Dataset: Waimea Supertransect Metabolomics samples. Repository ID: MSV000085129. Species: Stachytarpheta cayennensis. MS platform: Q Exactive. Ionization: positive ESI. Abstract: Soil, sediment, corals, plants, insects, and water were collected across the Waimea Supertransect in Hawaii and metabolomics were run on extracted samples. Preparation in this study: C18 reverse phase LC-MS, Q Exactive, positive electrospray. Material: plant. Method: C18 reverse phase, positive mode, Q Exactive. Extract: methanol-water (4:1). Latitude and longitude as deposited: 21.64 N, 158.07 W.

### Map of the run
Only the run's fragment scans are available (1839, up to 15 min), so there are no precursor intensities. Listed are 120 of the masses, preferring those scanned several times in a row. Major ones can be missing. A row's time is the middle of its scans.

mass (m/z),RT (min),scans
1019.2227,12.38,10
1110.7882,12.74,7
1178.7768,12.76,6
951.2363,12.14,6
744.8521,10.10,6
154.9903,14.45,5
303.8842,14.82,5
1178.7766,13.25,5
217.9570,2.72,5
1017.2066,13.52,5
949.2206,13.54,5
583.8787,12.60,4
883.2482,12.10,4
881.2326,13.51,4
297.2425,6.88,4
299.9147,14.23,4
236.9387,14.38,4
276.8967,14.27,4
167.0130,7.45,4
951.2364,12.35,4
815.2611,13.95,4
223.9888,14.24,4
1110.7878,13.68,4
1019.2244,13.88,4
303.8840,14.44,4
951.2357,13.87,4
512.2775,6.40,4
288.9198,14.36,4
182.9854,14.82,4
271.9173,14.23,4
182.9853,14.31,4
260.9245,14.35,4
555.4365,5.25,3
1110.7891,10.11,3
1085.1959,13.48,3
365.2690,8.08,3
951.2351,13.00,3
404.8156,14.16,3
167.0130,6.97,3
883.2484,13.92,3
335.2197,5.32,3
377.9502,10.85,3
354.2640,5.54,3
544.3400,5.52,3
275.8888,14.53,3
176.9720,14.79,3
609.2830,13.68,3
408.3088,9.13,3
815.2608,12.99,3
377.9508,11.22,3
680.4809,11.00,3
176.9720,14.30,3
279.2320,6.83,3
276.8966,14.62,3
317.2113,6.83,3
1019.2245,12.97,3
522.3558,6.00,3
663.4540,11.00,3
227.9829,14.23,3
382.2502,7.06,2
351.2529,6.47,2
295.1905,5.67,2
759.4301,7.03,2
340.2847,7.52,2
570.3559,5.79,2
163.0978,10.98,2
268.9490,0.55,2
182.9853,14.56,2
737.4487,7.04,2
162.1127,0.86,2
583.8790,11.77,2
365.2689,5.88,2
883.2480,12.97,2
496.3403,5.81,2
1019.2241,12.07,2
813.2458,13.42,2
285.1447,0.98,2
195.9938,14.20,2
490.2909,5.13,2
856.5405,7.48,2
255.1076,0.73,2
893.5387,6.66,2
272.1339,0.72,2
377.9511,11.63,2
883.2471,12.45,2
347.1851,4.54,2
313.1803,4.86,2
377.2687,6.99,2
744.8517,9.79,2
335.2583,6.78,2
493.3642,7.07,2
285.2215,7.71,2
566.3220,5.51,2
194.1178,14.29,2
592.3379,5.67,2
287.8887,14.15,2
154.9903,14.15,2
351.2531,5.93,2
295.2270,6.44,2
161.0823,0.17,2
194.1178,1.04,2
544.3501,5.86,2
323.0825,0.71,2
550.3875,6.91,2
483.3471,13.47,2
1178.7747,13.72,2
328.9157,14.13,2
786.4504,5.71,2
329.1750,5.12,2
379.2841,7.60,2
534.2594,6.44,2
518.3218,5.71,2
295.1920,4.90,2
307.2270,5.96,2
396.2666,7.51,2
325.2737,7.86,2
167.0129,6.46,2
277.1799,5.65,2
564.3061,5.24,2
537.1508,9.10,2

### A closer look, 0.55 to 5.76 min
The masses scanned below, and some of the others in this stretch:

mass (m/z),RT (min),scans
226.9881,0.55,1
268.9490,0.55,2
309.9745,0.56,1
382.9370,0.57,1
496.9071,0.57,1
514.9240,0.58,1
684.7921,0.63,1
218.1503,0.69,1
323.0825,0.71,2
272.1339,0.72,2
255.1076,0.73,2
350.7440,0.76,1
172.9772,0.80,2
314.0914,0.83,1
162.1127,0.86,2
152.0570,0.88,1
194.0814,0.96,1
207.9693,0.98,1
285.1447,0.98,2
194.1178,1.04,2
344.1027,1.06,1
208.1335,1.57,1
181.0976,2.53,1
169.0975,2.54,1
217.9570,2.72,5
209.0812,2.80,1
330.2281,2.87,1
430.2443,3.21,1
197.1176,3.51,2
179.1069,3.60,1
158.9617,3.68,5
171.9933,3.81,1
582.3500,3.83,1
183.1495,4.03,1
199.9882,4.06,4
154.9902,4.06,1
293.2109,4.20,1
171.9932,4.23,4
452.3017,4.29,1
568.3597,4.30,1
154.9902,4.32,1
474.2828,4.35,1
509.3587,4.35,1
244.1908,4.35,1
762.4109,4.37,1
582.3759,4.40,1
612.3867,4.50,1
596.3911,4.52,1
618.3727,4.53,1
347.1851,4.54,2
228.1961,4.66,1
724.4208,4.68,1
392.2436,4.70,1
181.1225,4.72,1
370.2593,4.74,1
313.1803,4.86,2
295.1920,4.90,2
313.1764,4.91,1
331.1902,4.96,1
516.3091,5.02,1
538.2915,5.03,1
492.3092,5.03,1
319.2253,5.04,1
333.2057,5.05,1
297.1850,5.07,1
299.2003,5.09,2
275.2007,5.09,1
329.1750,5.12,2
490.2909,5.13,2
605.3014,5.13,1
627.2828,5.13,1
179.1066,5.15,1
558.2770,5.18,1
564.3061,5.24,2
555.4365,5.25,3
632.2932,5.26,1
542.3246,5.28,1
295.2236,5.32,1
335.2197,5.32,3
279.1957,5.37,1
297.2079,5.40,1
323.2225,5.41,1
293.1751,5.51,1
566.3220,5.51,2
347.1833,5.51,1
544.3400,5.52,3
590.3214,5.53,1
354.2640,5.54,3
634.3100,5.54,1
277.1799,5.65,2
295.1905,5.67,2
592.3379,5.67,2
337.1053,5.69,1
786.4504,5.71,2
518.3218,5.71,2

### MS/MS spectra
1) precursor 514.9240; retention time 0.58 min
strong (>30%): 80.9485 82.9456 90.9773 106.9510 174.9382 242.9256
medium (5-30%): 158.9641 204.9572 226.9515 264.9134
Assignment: Reads as inorganic or metal-containing ion. Estimated probability 0.65.

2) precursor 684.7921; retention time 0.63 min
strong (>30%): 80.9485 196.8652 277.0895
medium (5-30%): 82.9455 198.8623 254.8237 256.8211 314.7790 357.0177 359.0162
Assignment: Reads as inorganic or metal-containing ion. Estimated probability 0.65.

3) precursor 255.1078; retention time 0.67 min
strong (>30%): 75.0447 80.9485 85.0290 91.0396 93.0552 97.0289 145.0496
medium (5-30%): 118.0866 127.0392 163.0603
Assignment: Ion C9H19O8+, likely [M+H]+ of C9H18O8; structure open. Estimated probability 0.99.
Possible structures for C9H18O8 [M+H]+ (probability):
OCC(O)COC1OC(CO)C(O)C(O)C1O: 0.47
2-(alpha-galactosyl)glycerol, OCC(CO)OC1OC(CO)C(O)C(O)C1O: 0.29
OCC(CO)OC1(O)COC(CO)C(O)C1O: 0.04
not listed: 0.20
Annotated peaks:
75.0447: C3H7O2+
85.0290: C4H5O2+
91.0396: C3H7O3+
93.0552: C3H9O3+
97.0289: C5H5O2+
127.0392: C6H7O3+
145.0496: C6H9O4+
163.0603: C6H11O5+

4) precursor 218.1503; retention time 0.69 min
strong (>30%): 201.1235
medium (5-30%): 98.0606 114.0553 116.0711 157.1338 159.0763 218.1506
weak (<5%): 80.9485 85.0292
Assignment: [M]+ of C9H20N3O3; a weak lead is 1-carboxy-1-(trimethyl-l4-azaneyl)-4-ureidobutan-1-ylium, C[N+](C)(C)C(CCCNC(N)=O)C(=O)O or something close to it. Estimated probability 0.61. Likely class: Carboxylic acids and derivatives.
Possible structures for C9H20N3O3 [M]+ (probability):
1-carboxy-1-(trimethyl-l4-azaneyl)-4-ureidobutan-1-ylium, C[N+](C)(C)C(CCCNC(N)=O)C(=O)O: 0.49
not listed: 0.51
Annotated peaks:
85.0292: C4H5O2+
98.0606: C5H8NO+
114.0553: C5H8NO2+
116.0711: C5H10NO2+
157.1338: C8H17N2O+
159.0763: C6H11N2O3+
201.1235: C9H17N2O3+
218.1506: precursor

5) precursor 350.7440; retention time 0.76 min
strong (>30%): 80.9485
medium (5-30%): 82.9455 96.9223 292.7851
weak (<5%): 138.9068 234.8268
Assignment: Reads as inorganic or metal-containing ion. Estimated probability 0.80.

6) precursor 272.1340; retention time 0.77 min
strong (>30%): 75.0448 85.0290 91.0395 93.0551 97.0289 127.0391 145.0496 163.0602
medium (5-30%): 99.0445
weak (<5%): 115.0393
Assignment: Comes out with scan 3, and together they fit one molecule, C9H18O8, as [M+H]+ there and [M+NH4]+ here. [M+NH4]+ of C9H18O8; a weak lead is 2-(alpha-galactosyl)glycerol, OCC(CO)OC1OC(CO)C(O)C(O)C1O or something close to it. Estimated probability 0.60. Likely class: Glycerolipids.
Annotated peaks:
75.0448: C3H7O2+
85.0290: C4H5O2+
91.0395: C3H7O3+
93.0551: C3H9O3+
97.0289: C5H5O2+
99.0445: C5H7O2+
115.0393: C5H7O3+
127.0391: C6H7O3+
145.0496: C6H9O4+
163.0602: C6H11O5+

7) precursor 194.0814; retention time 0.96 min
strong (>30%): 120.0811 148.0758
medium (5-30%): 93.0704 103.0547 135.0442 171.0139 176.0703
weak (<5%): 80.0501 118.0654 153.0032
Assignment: Tentatively N-Formyl-phenylalanine, O=CNC(Cc1ccccc1)C(=O)O (C10H11NO3, [M+H]+). Estimated probability 0.59.
Possible structures for C10H11NO3 [M+H]+ (probability):
N-Formyl-phenylalanine, O=CNC(Cc1ccccc1)C(=O)O: 0.59
Phenylacetylglycine, O=C(O)CNC(=O)Cc1ccccc1: 0.06
not listed: 0.35
Annotated peaks:
93.0704: C7H9+
103.0547: C8H7+
120.0811: C8H10N+
135.0442: C8H7O2+
148.0758: C9H10NO+

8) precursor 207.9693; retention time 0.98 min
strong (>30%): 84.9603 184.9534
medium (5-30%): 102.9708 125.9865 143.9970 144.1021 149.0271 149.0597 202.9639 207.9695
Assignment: Reads as inorganic or metal-containing ion. Estimated probability 0.80.

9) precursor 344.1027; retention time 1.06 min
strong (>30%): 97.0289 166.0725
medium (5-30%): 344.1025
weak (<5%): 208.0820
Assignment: Best ion formula, uncertain: C12H18N5O5S+. Estimated probability 0.69.
Annotated peaks:
97.0289: C5H5O2+
344.1025: precursor

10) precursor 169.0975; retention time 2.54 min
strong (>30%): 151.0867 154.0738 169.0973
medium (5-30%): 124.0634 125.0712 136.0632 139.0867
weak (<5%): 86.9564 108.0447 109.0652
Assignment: Ion C8H13N2O2+, likely [M+H]+ of C8H12N2O2; structure open. Estimated probability 0.88.
Annotated peaks:
125.0712: C6H9N2O+
136.0632: C7H8N2O+•
139.0867: C7H11N2O+
151.0867: C8H11N2O+
154.0738: C7H10N2O2+•
169.0973: precursor

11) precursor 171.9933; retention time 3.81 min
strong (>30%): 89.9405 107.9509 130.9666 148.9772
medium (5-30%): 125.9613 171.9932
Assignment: Reads as inorganic or metal-containing ion. Estimated probability 0.80.

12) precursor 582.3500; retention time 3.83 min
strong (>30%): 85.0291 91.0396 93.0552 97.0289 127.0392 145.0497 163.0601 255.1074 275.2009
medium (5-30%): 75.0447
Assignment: Ion C27H52NO12+, likely [M+NH4]+ of C27H48O12; structure open. Estimated probability 0.94.
Annotated peaks:
75.0447: C3H7O2+
85.0291: C4H5O2+
91.0396: C3H7O3+
93.0552: C3H9O3+
97.0289: C5H5O2+
127.0392: C6H7O3+
145.0497: C6H9O4+
163.0601: C6H11O5+
275.2009: C18H27O2+

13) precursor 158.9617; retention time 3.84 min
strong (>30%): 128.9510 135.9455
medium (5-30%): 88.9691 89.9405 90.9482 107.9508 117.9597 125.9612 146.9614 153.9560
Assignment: Reads as salt cluster ion. Estimated probability 0.80.

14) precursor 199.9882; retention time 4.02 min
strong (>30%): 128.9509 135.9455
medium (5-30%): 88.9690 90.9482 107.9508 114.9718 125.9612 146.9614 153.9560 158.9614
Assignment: Reads as inorganic or metal-containing ion. Estimated probability 0.80.

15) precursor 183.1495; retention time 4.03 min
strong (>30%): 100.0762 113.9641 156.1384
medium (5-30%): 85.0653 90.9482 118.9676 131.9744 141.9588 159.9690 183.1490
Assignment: Ion formula C10H19N2O+; adduct and structure open. This scan alone may not settle the call. Much of the strong signal is not assigned to this ion.

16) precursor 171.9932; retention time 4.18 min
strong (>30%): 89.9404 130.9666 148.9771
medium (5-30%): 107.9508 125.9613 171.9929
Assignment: Reads as inorganic or metal-containing ion. Estimated probability 0.80.

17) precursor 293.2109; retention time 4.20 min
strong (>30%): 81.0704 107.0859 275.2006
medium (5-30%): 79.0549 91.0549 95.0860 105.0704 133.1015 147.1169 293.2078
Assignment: Ion formula C18H29O3+; adduct and structure open. Estimated probability 1.00. Likely class: Fatty Acyls.
Annotated peaks:
79.0549: C6H7+
81.0704: C6H9+
91.0549: C7H7+
95.0860: C7H11+
105.0704: C8H9+
107.0859: C8H11+
133.1015: C10H13+
147.1169: C11H15+

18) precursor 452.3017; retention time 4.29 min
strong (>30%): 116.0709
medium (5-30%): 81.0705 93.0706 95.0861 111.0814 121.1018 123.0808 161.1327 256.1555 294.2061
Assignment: Best ion formula, uncertain: C25H42NO6+. Estimated probability 0.80.
Annotated peaks:
81.0705: C6H9+
93.0706: C7H9+
95.0861: C7H11+
111.0814: C7H11O+
116.0709: C5H10NO2+
121.1018: C9H13+
123.0808: C8H11O+
161.1327: C12H17+
256.1555: C13H22NO4+

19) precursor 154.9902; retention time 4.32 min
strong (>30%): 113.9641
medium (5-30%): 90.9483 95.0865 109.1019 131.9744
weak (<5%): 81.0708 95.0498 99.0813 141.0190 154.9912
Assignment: Reads as iron adduct ion (FeC4H7N2O+). Estimated probability 0.86.

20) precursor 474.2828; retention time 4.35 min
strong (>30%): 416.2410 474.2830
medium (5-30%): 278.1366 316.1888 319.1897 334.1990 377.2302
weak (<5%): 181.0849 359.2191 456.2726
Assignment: Best ion formula, uncertain: C25H41NNaO6+. Another ion of the same compound would help confirm this.

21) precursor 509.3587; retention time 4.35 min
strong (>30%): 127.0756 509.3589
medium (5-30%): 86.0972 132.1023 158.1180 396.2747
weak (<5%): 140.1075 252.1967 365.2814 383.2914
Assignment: Best ion formula, uncertain: C28H49N2O6+. Estimated probability 0.81.
Annotated peaks:
86.0972: C5H12N+
127.0756: C7H11O2+
132.1023: C6H14NO2+
140.1075: C8H14NO+
158.1180: C8H16NO2+
252.1967: C15H26NO2+
365.2814: C21H37N2O3+
383.2914: C21H39N2O4+
509.3589: precursor

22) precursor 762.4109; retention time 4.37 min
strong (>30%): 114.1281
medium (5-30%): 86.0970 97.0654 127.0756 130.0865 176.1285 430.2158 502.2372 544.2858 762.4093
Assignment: Fragments with one fitting formula: 130.0865 C6H12NO2+, 127.0756 C7H11O2+, 114.1281 C7H16N+, 97.0654 C6H9O+, 86.0970 C5H12N+.

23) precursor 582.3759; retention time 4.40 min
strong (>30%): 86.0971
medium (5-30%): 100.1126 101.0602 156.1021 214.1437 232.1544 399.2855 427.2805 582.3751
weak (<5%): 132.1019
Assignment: Best ion formula, uncertain: C30H52N3O8+. Estimated probability 0.50.
Annotated peaks:
86.0971: C5H12N+
100.1126: C6H14N+
101.0602: C5H9O2+
156.1021: C8H14NO2+
214.1437: C11H20NO3+
232.1544: C11H22NO4+
582.3751: precursor

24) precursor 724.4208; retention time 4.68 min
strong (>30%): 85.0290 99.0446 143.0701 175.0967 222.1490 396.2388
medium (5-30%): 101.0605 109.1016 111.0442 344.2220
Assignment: Fragments with one fitting formula: 111.0442 C6H7O2+, 109.1016 C8H13+, 101.0605 C5H9O2+, 99.0446 C5H7O2+, 85.0290 C4H5O2+.

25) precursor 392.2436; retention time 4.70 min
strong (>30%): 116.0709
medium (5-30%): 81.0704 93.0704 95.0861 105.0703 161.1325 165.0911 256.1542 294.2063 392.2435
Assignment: Ion formula C22H34NO5+; adduct and structure open. Estimated probability 0.99.
Annotated peaks:
81.0704: C6H9+
93.0704: C7H9+
95.0861: C7H11+
105.0703: C8H9+
116.0709: C5H10NO2+
161.1325: C12H17+
165.0911: C10H13O2+
392.2435: precursor

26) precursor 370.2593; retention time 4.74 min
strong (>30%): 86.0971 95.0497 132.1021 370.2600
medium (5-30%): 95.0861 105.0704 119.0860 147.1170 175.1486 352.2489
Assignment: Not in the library, but it fragments like FA 14:3 amide of leucine offset by +34.0055 = +H2O2. (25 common, 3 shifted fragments) Likely C20H35NO5, observed as [M+H]+. The link is tentative.
Annotated peaks:
86.0971: C5H12N+
95.0497: C6H7O+
95.0861: C7H11+
105.0704: C8H9+
119.0860: C9H11+
132.1021: C6H14NO2+
147.1170: C11H15+
370.2600: precursor

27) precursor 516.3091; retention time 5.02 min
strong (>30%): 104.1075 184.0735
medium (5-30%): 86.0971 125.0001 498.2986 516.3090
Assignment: Fragments are those of a lysophosphatidylcholine. Mass fits LPC 18:4, C26H46NO7P, as [M+H]+. Double-bond position and branching are not determined.
Annotated peaks:
86.0971: C5H12N+
104.1075: C5H14NO+
125.0001: C2H6O4P+
184.0735: C5H15NO4P+
498.2986: C26H45NO6P+
516.3090: precursor

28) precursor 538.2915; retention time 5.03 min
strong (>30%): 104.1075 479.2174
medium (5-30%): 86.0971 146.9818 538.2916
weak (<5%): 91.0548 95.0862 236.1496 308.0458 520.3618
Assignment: Appears at about the same time as scan 27, and together they fit one molecule, C26H46NO7P, as [M+H]+ there and [M+Na]+ here. A weak lead: LPC 18:4, C26H46NO7P, [M+Na]+. Estimated probability 0.59.
Annotated peaks:
86.0971: C5H12N+
104.1075: C5H14NO+
146.9818: C2H5NaO4P+
479.2174: C23H37NaO7P+
538.2916: precursor

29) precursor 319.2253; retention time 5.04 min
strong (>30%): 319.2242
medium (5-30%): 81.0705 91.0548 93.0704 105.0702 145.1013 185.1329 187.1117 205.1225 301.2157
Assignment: Losses from the precursor: H2O to 301.2157. Fragments with one fitting formula: 145.1013 C11H13+, 105.0702 C8H9+, 93.0704 C7H9+, 91.0548 C7H7+, 81.0705 C6H9+.

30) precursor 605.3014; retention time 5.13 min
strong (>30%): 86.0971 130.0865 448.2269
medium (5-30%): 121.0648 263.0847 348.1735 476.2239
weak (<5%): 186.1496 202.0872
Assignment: Fragments with one fitting formula: 130.0865 C6H12NO2+, 121.0648 C8H9O+, 86.0971 C5H12N+.

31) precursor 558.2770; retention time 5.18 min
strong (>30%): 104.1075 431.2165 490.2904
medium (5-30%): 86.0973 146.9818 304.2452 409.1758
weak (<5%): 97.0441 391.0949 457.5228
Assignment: Fragments with one fitting formula: 104.1075 C5H14NO+, 86.0973 C5H12N+.

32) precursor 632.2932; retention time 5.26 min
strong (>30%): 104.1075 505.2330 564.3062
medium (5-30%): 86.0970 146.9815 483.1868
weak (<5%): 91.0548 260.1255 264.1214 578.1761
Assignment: Fragments with one fitting formula: 104.1075 C5H14NO+, 86.0970 C5H12N+.

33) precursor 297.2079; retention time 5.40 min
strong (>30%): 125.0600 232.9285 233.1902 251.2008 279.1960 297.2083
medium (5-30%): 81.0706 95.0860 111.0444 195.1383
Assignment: Fragments with one fitting formula: 125.0600 C7H9O2+, 111.0444 C6H7O2+, 95.0860 C7H11+, 81.0706 C6H9+.

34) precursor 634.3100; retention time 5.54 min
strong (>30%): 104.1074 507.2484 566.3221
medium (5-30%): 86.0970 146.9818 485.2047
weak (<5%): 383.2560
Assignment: Fragments with one fitting formula: 104.1074 C5H14NO+, 86.0970 C5H12N+.

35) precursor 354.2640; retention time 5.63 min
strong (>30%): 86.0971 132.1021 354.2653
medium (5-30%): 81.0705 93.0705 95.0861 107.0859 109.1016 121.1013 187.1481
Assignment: Level 3: related to FA 14:1 amide of leucine, with +O -H2 (+13.9793 Da). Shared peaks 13, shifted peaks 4. That gives C20H35NO4 ([M+H]+). Most simply CH2 oxidized to a carbonyl, position undetermined. Treat the relationship as a lead only.
Annotated peaks:
81.0705: C6H9+
86.0971: C5H12N+
93.0705: C7H9+
95.0861: C7H11+
107.0859: C8H11+
109.1016: C8H13+
121.1013: C9H13+
132.1021: C6H14NO2+
354.2653: precursor

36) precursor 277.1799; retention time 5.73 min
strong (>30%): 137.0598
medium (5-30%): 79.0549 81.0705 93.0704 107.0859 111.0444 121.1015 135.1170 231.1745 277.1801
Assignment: Ion formula C17H25O3+; adduct and structure open. Estimated probability 1.00.
Annotated peaks:
79.0549: C6H7+
81.0705: C6H9+
93.0704: C7H9+
107.0859: C8H11+
111.0444: C6H7O2+
121.1015: C9H13+
135.1170: C10H15+
137.0598: C8H9O2+
231.1745: C16H23O+
277.1801: precursor

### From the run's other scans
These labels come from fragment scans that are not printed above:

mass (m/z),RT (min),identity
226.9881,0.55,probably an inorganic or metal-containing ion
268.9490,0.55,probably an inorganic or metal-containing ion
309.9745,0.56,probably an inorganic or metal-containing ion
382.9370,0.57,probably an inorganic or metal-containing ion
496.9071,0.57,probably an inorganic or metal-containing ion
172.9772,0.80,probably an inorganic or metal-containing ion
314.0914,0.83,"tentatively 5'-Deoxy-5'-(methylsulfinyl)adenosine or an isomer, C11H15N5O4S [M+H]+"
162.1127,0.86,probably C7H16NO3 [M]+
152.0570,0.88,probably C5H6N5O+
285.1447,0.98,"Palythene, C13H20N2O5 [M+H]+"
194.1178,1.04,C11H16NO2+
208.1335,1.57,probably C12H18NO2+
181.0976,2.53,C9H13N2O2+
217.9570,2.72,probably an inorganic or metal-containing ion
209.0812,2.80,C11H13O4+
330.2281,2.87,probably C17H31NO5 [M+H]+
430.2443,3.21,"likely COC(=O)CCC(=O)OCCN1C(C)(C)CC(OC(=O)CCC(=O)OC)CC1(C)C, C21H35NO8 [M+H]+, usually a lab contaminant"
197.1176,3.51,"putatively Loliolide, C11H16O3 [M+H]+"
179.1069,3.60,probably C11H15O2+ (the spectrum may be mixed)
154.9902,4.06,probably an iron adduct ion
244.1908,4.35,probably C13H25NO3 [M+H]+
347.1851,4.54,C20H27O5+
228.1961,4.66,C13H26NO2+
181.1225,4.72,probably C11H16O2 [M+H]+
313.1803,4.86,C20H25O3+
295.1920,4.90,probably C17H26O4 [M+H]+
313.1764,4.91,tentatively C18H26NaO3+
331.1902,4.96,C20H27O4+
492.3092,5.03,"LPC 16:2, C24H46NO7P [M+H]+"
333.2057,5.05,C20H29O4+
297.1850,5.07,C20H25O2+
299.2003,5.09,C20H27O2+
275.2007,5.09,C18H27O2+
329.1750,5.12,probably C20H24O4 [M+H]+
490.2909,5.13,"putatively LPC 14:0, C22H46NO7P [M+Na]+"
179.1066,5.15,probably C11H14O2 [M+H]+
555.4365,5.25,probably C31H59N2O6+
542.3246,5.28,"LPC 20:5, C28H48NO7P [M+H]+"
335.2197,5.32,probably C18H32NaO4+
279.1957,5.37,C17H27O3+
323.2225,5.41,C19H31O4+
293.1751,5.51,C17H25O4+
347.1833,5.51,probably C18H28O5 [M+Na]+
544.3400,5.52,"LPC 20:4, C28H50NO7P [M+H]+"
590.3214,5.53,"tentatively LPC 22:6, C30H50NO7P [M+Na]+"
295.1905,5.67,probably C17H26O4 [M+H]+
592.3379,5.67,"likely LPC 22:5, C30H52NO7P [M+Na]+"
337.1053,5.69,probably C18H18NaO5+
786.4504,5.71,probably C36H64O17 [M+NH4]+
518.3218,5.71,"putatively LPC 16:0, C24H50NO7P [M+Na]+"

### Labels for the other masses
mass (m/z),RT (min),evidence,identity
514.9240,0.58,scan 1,probably an inorganic or metal-containing ion
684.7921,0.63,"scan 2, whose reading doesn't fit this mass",not assigned
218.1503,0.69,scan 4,"tentatively 1-carboxy-1-(trimethyl-l4-azaneyl)-4-ureidobutan-1-ylium or an isomer, C9H20N3O3 [M]+"
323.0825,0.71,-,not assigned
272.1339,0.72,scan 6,"tentatively 2-(alpha-galactosyl)glycerol or an isomer, C9H18O8 [M+NH4]+"
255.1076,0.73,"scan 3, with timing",probably [M+H]+ of the molecule that gives 272.1339 (tentatively 2-(alpha-galactosyl)glycerol or an isomer)
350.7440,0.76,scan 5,probably an inorganic or metal-containing ion
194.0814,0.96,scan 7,"tentatively N-Formyl-phenylalanine, C10H11NO3 [M+H]+"
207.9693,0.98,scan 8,probably an inorganic or metal-containing ion
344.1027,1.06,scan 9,tentatively C12H18N5O5S+
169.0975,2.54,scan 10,probably C8H12N2O2 [M+H]+
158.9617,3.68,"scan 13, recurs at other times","probably a salt cluster ion (perhaps background, or a peak's tail)"
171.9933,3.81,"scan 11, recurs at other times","probably an inorganic or metal-containing ion (perhaps background, or a peak's tail)"
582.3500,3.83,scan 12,probably C27H48O12 [M+NH4]+
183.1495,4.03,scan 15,probably C10H19N2O+ (the spectrum may be mixed)
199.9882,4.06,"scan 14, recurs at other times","probably an inorganic or metal-containing ion (perhaps background, or a peak's tail)"
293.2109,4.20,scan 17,C18H29O3+
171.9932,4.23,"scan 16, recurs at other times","probably an inorganic or metal-containing ion (perhaps background, or a peak's tail)"
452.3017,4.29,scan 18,tentatively C25H42NO6+
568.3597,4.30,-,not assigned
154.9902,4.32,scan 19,probably an iron adduct ion
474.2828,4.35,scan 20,tentatively C25H41NNaO6+
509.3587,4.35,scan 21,tentatively C28H49N2O6+
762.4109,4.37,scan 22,not assigned
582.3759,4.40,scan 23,tentatively C30H52N3O8+
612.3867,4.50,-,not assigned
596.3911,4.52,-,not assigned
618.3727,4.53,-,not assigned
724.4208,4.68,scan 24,not assigned
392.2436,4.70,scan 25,C22H34NO5+
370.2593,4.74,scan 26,probably C20H35NO5 [M+H]+
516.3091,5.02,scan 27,"LPC 18:4, C26H46NO7P [M+H]+"
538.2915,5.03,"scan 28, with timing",probably [M+Na]+ of the molecule that gives 516.3091 (LPC 18:4)
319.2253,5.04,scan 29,not assigned
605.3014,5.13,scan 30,not assigned
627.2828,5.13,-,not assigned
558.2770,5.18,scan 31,not assigned
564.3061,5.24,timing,probably [M+Na]+ of the molecule that gives 542.3246 (LPC 20:5)
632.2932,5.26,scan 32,not assigned
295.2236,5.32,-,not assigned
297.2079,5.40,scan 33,not assigned
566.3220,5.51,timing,probably [M+Na]+ of the molecule that gives 544.3400 (LPC 20:4)
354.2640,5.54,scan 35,probably C20H35NO4 [M+H]+
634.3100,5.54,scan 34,not assigned
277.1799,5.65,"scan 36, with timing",probably [M+H-H2O]+ of the molecule that gives 295.1905 (C17H26O4)

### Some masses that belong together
- At 0.72 min, 2 masses probably come from one molecule, tentatively 2-(alpha-galactosyl)glycerol or an isomer (C9H18O8): 272.1339 [M+NH4]+ and 255.1076 [M+H]+.
- At 5.02 min, 2 masses probably come from one molecule, LPC 18:4 (C26H46NO7P): 516.3091 [M+H]+ and 538.2915 [M+Na]+.
- At 5.28 min, 2 masses probably come from one molecule, LPC 20:5 (C28H48NO7P): 542.3246 [M+H]+ and 564.3061 [M+Na]+.
- At 5.52 min, 2 masses probably come from one molecule, LPC 20:4 (C28H50NO7P): 544.3400 [M+H]+ and 566.3220 [M+Na]+.
- At 5.67 min, 2 masses probably come from one molecule, C17H26O4: 295.1905 [M+H]+ and 277.1799 [M+H-H2O]+.